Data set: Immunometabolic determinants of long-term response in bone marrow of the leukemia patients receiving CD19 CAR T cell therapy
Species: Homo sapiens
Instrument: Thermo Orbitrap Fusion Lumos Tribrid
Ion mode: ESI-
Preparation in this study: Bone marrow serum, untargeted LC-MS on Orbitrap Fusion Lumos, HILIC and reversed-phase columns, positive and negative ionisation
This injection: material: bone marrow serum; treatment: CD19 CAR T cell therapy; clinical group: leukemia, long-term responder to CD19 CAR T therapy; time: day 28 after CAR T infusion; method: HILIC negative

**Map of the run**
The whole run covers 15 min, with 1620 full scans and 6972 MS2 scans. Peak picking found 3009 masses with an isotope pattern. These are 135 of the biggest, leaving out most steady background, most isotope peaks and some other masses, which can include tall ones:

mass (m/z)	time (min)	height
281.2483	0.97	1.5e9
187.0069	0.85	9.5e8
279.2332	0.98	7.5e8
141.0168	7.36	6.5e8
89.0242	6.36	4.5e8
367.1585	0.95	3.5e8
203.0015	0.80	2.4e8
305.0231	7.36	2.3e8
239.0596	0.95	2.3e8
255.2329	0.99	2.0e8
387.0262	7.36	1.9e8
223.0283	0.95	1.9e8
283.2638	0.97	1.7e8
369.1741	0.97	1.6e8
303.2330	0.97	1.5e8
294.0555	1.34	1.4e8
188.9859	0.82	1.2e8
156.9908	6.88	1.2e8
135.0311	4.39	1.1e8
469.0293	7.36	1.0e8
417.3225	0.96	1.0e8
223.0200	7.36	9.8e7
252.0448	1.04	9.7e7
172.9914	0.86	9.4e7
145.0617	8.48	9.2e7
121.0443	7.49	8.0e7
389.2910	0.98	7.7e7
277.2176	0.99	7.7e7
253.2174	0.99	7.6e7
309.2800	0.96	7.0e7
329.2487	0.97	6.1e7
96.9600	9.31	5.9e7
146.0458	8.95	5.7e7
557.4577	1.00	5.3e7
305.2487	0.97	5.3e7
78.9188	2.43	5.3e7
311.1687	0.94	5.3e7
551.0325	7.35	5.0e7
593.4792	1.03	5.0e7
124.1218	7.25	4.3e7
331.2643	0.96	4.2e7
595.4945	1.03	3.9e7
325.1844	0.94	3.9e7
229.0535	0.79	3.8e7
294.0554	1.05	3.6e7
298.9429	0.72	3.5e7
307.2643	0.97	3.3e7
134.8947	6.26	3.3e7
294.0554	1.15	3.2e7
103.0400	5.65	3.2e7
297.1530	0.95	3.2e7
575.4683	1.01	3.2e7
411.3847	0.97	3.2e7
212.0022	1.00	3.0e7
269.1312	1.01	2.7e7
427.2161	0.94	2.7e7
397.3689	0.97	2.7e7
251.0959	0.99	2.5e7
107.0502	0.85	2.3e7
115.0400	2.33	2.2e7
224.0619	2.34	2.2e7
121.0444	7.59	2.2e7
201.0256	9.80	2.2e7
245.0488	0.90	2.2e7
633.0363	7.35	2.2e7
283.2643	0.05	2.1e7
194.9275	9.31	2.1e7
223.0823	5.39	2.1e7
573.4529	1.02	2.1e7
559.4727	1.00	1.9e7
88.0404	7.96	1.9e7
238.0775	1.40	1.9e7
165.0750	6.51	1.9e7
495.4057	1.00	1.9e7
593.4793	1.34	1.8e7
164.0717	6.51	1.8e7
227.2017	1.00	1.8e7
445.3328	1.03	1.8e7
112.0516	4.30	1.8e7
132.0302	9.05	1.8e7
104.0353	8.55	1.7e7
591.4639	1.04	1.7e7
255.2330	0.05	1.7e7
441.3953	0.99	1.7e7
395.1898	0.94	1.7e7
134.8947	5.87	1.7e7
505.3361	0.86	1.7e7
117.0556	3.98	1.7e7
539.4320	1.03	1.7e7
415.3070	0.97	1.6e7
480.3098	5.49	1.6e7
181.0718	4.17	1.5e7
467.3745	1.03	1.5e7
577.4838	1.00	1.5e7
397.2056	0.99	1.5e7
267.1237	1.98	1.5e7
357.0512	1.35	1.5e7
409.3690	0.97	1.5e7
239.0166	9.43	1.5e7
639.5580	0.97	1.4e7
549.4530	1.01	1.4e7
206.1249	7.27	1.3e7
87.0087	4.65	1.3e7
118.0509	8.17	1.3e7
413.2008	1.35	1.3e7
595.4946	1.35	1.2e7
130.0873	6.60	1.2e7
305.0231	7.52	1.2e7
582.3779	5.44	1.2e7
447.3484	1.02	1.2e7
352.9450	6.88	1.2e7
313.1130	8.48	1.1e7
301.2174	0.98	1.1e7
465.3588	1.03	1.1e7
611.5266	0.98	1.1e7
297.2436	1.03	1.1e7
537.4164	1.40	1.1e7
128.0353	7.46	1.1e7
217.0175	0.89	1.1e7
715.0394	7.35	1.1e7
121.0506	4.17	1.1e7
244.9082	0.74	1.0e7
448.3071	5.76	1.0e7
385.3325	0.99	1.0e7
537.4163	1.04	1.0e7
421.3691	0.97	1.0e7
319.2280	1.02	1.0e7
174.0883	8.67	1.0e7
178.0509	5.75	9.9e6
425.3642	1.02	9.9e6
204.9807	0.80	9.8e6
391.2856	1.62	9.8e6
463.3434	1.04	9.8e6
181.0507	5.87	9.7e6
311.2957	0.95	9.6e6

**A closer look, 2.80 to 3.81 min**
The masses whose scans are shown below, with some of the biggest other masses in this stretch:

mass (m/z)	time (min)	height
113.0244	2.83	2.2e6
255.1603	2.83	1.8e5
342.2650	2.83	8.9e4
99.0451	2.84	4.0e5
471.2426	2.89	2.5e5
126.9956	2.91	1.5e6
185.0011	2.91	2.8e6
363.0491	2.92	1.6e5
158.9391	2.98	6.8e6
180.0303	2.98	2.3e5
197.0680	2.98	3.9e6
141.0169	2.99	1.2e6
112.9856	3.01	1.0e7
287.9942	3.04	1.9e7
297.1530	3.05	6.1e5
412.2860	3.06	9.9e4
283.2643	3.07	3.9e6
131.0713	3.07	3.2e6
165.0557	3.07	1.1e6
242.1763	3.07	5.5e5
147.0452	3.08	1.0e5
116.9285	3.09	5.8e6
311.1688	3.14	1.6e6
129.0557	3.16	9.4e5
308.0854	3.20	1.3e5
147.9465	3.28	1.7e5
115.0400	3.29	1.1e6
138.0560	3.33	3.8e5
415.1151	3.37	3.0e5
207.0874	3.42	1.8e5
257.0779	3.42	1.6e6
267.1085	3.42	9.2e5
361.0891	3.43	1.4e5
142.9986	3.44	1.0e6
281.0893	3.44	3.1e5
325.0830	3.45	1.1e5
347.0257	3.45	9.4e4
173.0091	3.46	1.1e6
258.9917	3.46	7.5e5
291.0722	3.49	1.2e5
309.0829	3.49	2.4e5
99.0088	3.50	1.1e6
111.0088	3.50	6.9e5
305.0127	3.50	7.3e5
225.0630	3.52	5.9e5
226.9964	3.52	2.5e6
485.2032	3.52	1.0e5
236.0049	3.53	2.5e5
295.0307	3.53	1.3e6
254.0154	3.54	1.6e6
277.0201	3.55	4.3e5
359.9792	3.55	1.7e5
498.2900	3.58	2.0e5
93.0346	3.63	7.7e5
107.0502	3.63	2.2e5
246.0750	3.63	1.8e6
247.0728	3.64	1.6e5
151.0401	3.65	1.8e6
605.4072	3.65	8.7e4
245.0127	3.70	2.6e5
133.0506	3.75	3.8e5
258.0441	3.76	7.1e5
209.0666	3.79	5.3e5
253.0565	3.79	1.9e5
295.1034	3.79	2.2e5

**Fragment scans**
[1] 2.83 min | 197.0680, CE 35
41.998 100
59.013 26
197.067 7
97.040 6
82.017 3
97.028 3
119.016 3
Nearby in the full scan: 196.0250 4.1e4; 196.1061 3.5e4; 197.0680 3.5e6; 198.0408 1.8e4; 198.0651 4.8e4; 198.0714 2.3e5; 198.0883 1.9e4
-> C7H9N4O3-; most likely C7H10N4O3 as [M-H]-. No structure assigned.
Fragment ions: 41.998: CNO- | 59.013: C2H3O2- | 97.040: C4H5N2O- | 197.067: C7H9N4O3- (precursor)

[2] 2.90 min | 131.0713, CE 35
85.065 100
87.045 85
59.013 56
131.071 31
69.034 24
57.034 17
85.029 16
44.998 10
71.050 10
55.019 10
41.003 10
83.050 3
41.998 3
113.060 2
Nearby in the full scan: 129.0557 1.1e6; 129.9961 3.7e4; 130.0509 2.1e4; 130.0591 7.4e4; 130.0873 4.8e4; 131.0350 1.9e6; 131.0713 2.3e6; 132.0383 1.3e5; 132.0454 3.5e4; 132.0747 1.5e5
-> Composition C6H11O3-; not identified further.
Fragment ions: 41.003: C2HO- (C4H10O2 lost) | 44.998: CHO2- (C5H10O lost) | 55.019: C3H3O- (C3H8O2 lost) | 57.034: C3H5O- (C3H6O2 lost) | 59.013: C2H3O2- (C4H8O lost) | 69.034: C4H5O- (C2H6O2 lost) | 71.050: C4H7O- (C2H4O2 lost) | 85.029: C4H5O2- (C2H6O lost) | 85.065: C5H9O- (CH2O2 lost) | 87.045: C4H7O2- (C2H4O lost) | 131.071: C6H11O3- (precursor)

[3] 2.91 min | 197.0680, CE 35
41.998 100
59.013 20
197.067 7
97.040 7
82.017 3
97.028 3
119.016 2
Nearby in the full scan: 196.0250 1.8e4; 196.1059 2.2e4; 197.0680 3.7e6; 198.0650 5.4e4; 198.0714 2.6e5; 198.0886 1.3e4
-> C7H9N4O3-; most likely C7H10N4O3 as [M-H]-. No structure assigned.
Fragment ions: 41.998: CNO- | 59.013: C2H3O2- | 97.040: C4H5N2O- | 197.067: C7H9N4O3- (precursor)

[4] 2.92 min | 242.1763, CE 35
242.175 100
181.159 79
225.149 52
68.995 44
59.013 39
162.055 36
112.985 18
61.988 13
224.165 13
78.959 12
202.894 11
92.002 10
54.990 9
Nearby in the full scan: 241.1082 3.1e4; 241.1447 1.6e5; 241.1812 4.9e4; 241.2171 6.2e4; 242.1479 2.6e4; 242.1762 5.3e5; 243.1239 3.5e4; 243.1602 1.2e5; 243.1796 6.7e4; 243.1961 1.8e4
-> Composition C13H24NO3-; not identified further.
Fragment ions: 59.013: C2H3O2- | 181.159: C12H21O- (CH3NO2 lost) | 224.165: C13H22NO2- (H2O lost) | 225.149: C13H21O3- (NH3 lost) | 242.175: C13H24NO3- (precursor)

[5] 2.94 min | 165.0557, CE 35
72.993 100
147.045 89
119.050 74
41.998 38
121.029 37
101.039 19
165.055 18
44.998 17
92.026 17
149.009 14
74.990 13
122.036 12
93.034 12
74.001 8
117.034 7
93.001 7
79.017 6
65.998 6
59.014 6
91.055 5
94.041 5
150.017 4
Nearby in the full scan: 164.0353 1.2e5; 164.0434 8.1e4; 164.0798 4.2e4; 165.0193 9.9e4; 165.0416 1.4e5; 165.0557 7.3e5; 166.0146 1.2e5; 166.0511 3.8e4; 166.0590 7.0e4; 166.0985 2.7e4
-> Tentative: 3-phenyllactic acid (C9H10O3, [M-H]-), c1ccccc1CC(O)C(=O)O, or a close isomer.
Fragment ions: 44.998: CHO2- | 72.993: C2HO3- (C7H8 lost) | 91.055: C7H7- (C2H2O3 lost) | 101.039: C8H5- (CH2O2 + H2O lost) | 117.034: C8H5O- (CH4O2 lost) | 119.050: C8H7O- (CH2O2 lost) | 147.045: C9H7O2- (H2O lost) | 165.055: C9H9O3- (precursor)

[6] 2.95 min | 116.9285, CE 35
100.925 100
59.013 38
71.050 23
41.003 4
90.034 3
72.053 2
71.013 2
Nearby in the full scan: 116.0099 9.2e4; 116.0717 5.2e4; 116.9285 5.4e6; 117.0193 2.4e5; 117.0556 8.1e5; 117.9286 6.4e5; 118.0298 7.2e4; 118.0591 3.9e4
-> Formula: undetermined. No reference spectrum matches.

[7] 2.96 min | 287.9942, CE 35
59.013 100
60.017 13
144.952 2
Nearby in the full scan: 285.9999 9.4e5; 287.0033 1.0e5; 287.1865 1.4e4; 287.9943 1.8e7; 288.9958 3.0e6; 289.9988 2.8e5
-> Small ions: 59.013 C2H3O2-. Candidate ion formulas, none certain: C8H8N3O5P2-, score 0.09. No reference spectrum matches.

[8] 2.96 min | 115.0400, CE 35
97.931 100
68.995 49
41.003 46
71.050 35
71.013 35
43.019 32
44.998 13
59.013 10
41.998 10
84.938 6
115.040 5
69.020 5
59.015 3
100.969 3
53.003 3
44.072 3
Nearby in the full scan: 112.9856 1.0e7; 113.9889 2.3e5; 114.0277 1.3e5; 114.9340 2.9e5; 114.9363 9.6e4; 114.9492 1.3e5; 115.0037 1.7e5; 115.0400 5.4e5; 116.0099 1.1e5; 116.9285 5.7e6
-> Composition C5H7O3-; not identified further. The spectrum may be mixed.
Fragment ions: 41.003: C2HO- (C3H6O2 lost) | 43.019: C2H3O- (C3H4O2 lost) | 44.998: CHO2- (C4H6O lost) | 59.013: C2H3O2- (C3H4O lost) | 71.013: C3H3O2- (C2H4O lost) | 71.050: C4H7O- (CO2 lost) | 115.040: C5H7O3- (precursor)

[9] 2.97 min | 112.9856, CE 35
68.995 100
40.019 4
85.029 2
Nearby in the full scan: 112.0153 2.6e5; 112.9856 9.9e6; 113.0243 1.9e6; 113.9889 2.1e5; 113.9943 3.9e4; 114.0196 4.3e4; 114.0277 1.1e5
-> Tentatively Trifluoroacetic acid, O=C(O)C(F)(F)F (C2HF3O2, [M-H]-).
Chance of each structure for C2HF3O2 [M-H]-: 66% Trifluoroacetic acid, O=C(O)C(F)(F)F | 34% other
Fragment ions: 68.995: CF3- (CO2 lost)

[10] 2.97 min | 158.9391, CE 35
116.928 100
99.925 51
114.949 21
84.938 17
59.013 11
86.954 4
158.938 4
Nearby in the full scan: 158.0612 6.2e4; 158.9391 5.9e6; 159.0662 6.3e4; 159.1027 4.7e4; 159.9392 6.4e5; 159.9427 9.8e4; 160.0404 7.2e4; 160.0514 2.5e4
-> Likely inorganic or metal-containing ion.

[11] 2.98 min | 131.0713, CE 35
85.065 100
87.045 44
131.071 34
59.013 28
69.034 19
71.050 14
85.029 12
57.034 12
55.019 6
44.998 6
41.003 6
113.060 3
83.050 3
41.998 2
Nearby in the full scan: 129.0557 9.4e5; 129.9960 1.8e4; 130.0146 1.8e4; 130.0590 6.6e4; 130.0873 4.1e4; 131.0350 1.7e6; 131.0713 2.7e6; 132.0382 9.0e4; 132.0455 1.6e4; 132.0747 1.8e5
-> Composition C6H11O3-; not identified further.
Fragment ions: 41.003: C2HO- (C4H10O2 lost) | 44.998: CHO2- (C5H10O lost) | 55.019: C3H3O- (C3H8O2 lost) | 57.034: C3H5O- (C3H6O2 lost) | 59.013: C2H3O2- (C4H8O lost) | 69.034: C4H5O- (C2H6O2 lost) | 71.050: C4H7O- (C2H4O2 lost) | 85.029: C4H5O2- (C2H6O lost) | 85.065: C5H9O- (CH2O2 lost) | 87.045: C4H7O2- (C2H4O lost) | 131.071: C6H11O3- (precursor)

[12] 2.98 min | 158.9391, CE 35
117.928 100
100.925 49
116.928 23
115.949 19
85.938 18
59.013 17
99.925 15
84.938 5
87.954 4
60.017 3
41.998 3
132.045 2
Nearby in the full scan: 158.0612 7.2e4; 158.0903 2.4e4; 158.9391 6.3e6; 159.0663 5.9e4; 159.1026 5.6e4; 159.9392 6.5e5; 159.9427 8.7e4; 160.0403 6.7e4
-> Likely inorganic or metal-containing ion.

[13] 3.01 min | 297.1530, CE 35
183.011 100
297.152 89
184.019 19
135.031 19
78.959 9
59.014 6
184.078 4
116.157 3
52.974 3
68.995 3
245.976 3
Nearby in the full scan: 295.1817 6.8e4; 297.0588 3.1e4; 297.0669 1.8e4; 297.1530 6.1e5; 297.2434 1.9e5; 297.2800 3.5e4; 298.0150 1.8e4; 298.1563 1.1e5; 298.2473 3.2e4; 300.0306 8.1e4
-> C16H25O3S-; most likely C16H26O3S as [M-H]-. No structure assigned.
Chance of each structure for C16H26O3S [M-H]-: 6% 4-decan-2-ylbenzenesulfonic acid, CCCCCCCCC(C)c1ccc(S(=O)(=O)O)cc1 | 6% 4-decan-3-ylbenzenesulfonic acid, CCCCCCCC(CC)c1ccc(S(=O)(=O)O)cc1 | 88% other
Fragment ions: 59.014: C2H3O2- | 183.011: C8H7O3S- | 184.019: C8H8O3S-• | 297.152: C16H25O3S- (precursor)

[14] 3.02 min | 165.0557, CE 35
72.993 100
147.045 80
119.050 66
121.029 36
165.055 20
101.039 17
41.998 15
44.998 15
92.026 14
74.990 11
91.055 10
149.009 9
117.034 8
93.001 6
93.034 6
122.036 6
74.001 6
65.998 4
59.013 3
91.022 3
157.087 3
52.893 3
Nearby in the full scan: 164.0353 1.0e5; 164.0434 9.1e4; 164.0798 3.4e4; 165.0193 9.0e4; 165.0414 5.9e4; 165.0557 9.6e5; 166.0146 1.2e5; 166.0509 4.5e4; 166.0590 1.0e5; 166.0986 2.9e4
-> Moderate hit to 3-phenyllactic acid, O=C(O)C(O)Cc1ccccc1; C9H10O3 as [M-H]-. The formula is firmer than the structure.
Fragment ions: 44.998: CHO2- | 72.993: C2HO3- (C7H8 lost) | 91.055: C7H7- (C2H2O3 lost) | 101.039: C8H5- (CH2O2 + H2O lost) | 117.034: C8H5O- (CH4O2 lost) | 119.050: C8H7O- (CH2O2 lost) | 147.045: C9H7O2- (H2O lost) | 165.055: C9H9O3- (precursor)

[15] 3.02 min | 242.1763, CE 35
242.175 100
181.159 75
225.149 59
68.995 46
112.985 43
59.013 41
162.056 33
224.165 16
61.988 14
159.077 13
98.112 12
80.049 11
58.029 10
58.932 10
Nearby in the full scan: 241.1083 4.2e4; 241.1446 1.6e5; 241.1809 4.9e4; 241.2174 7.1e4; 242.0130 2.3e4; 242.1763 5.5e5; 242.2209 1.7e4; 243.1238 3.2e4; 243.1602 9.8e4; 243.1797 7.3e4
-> Composition C13H24NO3-; not identified further. Class: Fatty Acyls.
Fragment ions: 58.029: C2H4NO- | 59.013: C2H3O2- | 181.159: C12H21O- (CH3NO2 lost) | 224.165: C13H22NO2- (H2O lost) | 225.149: C13H21O3- (NH3 lost) | 242.175: C13H24NO3- (precursor)

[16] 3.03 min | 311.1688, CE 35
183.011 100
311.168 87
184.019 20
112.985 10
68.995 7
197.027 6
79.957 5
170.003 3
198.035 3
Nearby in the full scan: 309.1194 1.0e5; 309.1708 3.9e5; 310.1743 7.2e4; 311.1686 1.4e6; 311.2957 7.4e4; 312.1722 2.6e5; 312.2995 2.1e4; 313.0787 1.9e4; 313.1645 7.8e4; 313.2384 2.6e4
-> C17H27O3S-; most likely C17H28O3S as [M-H]-. No structure assigned. Class: Benzene and substituted derivatives.
Chance of each structure for C17H28O3S [M-H]-: 13% 4-undecan-3-ylbenzenesulfonic acid, CCCCCCCCC(CC)c1ccc(S(=O)(=O)O)cc1 | 11% 4-undecan-6-ylbenzenesulfonic acid, CCCCCC(CCCCC)c1ccc(S(=O)(=O)O)cc1 | 7% C11-LAS, CCCCCCC(CCCC)c1ccc(S(=O)(=O)O)cc1 | 7% 4-undecan-2-ylbenzenesulfonic acid, CCCCCCCCCC(C)c1ccc(S(=O)(=O)O)cc1 | 62% other
Fragment ions: 183.011: C8H7O3S- | 184.019: C8H8O3S-• | 197.027: C9H9O3S- | 311.168: C17H27O3S- (precursor)

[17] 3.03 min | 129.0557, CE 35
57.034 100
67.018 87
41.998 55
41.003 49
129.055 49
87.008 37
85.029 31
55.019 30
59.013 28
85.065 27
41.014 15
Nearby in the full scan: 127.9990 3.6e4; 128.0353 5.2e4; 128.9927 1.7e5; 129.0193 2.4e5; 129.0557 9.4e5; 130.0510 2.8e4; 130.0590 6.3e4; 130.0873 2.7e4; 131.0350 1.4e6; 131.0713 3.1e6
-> Composition C6H9O3-; not identified further.
Fragment ions: 41.003: C2HO- (C4H8O2 lost) | 55.019: C3H3O- (C3H6O2 lost) | 57.034: C3H5O- (C3H4O2 lost) | 59.013: C2H3O2- (C4H6O lost) | 67.018: C4H3O- (C2H6O2 lost) | 85.029: C4H5O2- (C2H4O lost) | 85.065: C5H9O- (CO2 lost) | 87.008: C3H3O3- (C3H6 lost) | 129.055: C6H9O3- (precursor)

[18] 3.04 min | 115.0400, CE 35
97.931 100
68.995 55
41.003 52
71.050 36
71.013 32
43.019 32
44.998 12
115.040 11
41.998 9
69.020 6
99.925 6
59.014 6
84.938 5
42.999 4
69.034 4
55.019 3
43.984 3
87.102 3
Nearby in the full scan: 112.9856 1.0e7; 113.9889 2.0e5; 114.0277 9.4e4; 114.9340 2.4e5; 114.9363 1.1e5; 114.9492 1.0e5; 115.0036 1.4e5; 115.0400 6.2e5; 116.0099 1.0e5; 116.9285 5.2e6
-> Composition C5H7O3-; not identified further. The spectrum may be mixed.
Fragment ions: 41.003: C2HO- (C3H6O2 lost) | 43.019: C2H3O- (C3H4O2 lost) | 44.998: CHO2- (C4H6O lost) | 59.014: C2H3O2- (C3H4O lost) | 69.034: C4H5O- (CH2O2 lost) | 71.013: C3H3O2- (C2H4O lost) | 71.050: C4H7O- (CO2 lost) | 115.040: C5H7O3- (precursor)

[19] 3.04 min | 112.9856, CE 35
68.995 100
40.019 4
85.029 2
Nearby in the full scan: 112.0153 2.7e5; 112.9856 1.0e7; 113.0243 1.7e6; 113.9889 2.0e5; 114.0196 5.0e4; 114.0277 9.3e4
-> Tentatively Trifluoroacetic acid, O=C(O)C(F)(F)F (C2HF3O2, [M-H]-). Class: Carboxylic acids and derivatives.
Chance of each structure for C2HF3O2 [M-H]-: 66% Trifluoroacetic acid, O=C(O)C(F)(F)F | 34% other
Fragment ions: 68.995: CF3- (CO2 lost)

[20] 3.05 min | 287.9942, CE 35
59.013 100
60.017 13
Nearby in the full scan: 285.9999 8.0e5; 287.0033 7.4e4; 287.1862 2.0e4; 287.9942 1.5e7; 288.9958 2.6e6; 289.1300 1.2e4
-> Small ions: 59.013 C2H3O2-. Candidate ion formulas, none certain: C8H8N3O5P2-, score 0.09. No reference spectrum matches.

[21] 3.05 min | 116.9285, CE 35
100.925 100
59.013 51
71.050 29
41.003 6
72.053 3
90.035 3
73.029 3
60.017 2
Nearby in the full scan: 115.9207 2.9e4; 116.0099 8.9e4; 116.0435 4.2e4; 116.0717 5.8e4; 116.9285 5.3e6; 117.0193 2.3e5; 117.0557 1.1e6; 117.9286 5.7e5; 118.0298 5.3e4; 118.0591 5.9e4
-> Formula: undetermined. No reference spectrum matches.

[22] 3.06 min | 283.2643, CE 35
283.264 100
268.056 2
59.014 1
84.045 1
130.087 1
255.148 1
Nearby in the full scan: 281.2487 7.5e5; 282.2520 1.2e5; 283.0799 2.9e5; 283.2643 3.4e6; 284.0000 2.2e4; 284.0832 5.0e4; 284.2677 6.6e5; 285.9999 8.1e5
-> C18H35O2-; most likely C18H36O2 as [M-H]-. No structure assigned.

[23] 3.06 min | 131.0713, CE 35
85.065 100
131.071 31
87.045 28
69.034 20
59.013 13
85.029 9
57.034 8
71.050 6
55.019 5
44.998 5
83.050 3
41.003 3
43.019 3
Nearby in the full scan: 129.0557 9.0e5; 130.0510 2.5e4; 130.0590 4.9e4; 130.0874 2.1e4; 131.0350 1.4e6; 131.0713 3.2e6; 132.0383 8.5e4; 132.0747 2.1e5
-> Composition C6H11O3-; not identified further.
Fragment ions: 44.998: CHO2- (C5H10O lost) | 55.019: C3H3O- (C3H8O2 lost) | 57.034: C3H5O- (C3H6O2 lost) | 59.013: C2H3O2- (C4H8O lost) | 69.034: C4H5O- (C2H6O2 lost) | 71.050: C4H7O- (C2H4O2 lost) | 85.029: C4H5O2- (C2H6O lost) | 85.065: C5H9O- (CH2O2 lost) | 87.045: C4H7O2- (C2H4O lost) | 131.071: C6H11O3- (precursor)

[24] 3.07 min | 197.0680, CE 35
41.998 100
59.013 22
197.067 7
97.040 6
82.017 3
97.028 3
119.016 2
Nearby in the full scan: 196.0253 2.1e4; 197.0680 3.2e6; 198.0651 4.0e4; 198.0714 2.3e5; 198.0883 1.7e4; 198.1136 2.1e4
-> C7H9N4O3-; most likely C7H10N4O3 as [M-H]-. No structure assigned.
Fragment ions: 41.998: CNO- | 59.013: C2H3O2- | 97.040: C4H5N2O- | 197.067: C7H9N4O3- (precursor)

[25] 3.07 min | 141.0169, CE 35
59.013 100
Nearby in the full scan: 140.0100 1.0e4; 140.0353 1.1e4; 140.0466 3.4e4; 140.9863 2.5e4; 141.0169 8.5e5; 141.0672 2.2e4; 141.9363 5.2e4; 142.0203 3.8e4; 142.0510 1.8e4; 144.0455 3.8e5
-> Composition C4H6NaO4-; not identified further. Another ion of the same compound would help confirm this.
Fragment ions: 59.013: C2H3O2- (C2H3NaO2 lost)

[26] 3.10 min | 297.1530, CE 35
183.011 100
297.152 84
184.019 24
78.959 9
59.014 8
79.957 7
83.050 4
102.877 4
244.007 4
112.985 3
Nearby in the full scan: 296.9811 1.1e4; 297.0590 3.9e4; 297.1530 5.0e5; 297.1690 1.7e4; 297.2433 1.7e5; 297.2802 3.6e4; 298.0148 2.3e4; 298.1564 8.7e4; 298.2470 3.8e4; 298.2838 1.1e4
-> C16H25O3S-; most likely C16H26O3S as [M-H]-. No structure assigned.
Chance of each structure for C16H26O3S [M-H]-: 11% 4-decan-3-ylbenzenesulfonic acid, CCCCCCCC(CC)c1ccc(S(=O)(=O)O)cc1 | 7% 4-decan-2-ylbenzenesulfonic acid, CCCCCCCCC(C)c1ccc(S(=O)(=O)O)cc1 | 5% 4-decylbenzenesulfonic acid, CCCCCCCCCCc1ccc(S(=O)(=O)O)cc1 | 4% 4-decan-5-ylbenzenesulfonic acid, CCCCCC(CCCC)c1ccc(S(=O)(=O)O)cc1 | 4% C10-LAS, CCCCCCC(CCC)c1ccc(S(=O)(=O)O)cc1 | 69% other
Fragment ions: 59.014: C2H3O2- | 183.011: C8H7O3S- | 184.019: C8H8O3S-• | 297.152: C16H25O3S- (precursor)

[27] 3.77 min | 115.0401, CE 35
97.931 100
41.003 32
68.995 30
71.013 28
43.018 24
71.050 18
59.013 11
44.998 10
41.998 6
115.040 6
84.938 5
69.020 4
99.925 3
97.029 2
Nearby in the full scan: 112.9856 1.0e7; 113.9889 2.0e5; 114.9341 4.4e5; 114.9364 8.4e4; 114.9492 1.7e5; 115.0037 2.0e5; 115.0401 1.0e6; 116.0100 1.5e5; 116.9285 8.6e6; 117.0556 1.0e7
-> Composition C5H7O3-; not identified further. The spectrum may be mixed.

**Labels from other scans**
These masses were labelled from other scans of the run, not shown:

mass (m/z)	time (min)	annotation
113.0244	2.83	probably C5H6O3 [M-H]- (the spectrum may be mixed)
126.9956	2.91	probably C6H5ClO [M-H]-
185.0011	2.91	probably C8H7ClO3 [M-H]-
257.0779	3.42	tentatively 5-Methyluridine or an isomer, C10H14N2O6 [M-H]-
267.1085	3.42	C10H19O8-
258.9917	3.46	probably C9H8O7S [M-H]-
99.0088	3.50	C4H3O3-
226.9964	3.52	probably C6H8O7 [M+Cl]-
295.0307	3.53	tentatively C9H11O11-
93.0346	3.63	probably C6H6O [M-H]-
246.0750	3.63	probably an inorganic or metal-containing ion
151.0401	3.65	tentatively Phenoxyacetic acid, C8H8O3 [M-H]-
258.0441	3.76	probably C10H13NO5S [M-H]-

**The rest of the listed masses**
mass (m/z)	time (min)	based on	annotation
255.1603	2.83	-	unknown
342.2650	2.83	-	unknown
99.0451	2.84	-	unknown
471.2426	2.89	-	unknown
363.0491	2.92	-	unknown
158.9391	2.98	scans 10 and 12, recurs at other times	probably an inorganic or metal-containing ion (perhaps background, or a peak's tail)
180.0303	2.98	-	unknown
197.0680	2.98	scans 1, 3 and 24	probably C7H10N4O3 [M-H]-
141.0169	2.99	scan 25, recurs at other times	probably C4H6NaO4- (perhaps background, or a peak's tail)
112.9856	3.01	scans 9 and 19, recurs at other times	tentatively Trifluoroacetic acid, C2HF3O2 [M-H]-, usually a lab contaminant (perhaps background, or a peak's tail)
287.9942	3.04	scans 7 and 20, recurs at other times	unknown (perhaps background, or a peak's tail)
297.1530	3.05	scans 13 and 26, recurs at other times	probably C16H26O3S [M-H]- (perhaps background, or a peak's tail)
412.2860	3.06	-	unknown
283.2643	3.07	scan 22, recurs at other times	probably C18H36O2 [M-H]- (perhaps background, or a peak's tail)
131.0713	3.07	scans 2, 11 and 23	C6H11O3-
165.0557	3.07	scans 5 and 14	tentatively 3-phenyllactic acid or an isomer, C9H10O3 [M-H]-
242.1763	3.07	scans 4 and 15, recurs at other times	C13H24NO3- (perhaps background, or a peak's tail)
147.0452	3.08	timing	probably [M-H-H2O]- of the molecule that gives 165.0557 (tentatively 3-phenyllactic acid or an isomer)
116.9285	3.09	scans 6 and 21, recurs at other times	unknown (perhaps background, or a peak's tail)
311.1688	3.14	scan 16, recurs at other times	probably C17H28O3S [M-H]- (perhaps background, or a peak's tail)
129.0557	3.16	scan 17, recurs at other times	C6H9O3- (perhaps background, or a peak's tail)
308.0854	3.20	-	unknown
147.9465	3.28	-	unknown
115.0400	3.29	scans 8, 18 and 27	C5H7O3- (the spectrum may be mixed)
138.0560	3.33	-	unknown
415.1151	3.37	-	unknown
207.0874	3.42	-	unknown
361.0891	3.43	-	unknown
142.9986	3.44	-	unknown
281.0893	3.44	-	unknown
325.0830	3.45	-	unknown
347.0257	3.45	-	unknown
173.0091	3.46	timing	probably [M-H-H2O]- of the molecule that gives 226.9964 (C6H8O7)
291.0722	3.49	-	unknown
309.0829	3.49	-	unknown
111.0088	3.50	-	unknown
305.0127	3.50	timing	probably [M+CF3COO]- of the molecule that gives 226.9964 (C6H8O7)
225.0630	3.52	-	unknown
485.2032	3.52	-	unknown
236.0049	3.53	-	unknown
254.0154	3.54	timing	probably [M+NO3]- of the molecule that gives 226.9964 (C6H8O7)
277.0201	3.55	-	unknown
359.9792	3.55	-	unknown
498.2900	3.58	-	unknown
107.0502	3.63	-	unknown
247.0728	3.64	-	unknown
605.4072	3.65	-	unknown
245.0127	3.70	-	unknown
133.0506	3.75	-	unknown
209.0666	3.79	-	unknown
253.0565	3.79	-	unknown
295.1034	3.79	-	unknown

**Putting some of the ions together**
- At 3.07 min, 2 masses probably come from one molecule, tentatively 3-phenyllactic acid or an isomer (C9H10O3): 165.0557 [M-H]- and 147.0452 [M-H-H2O]-.
- At 3.52 min, 4 masses probably come from one molecule, C6H8O7: 226.9964 [M+Cl]-, 254.0154 [M+NO3]-, 305.0127 [M+CF3COO]- and 173.0091 [M-H-H2O]-.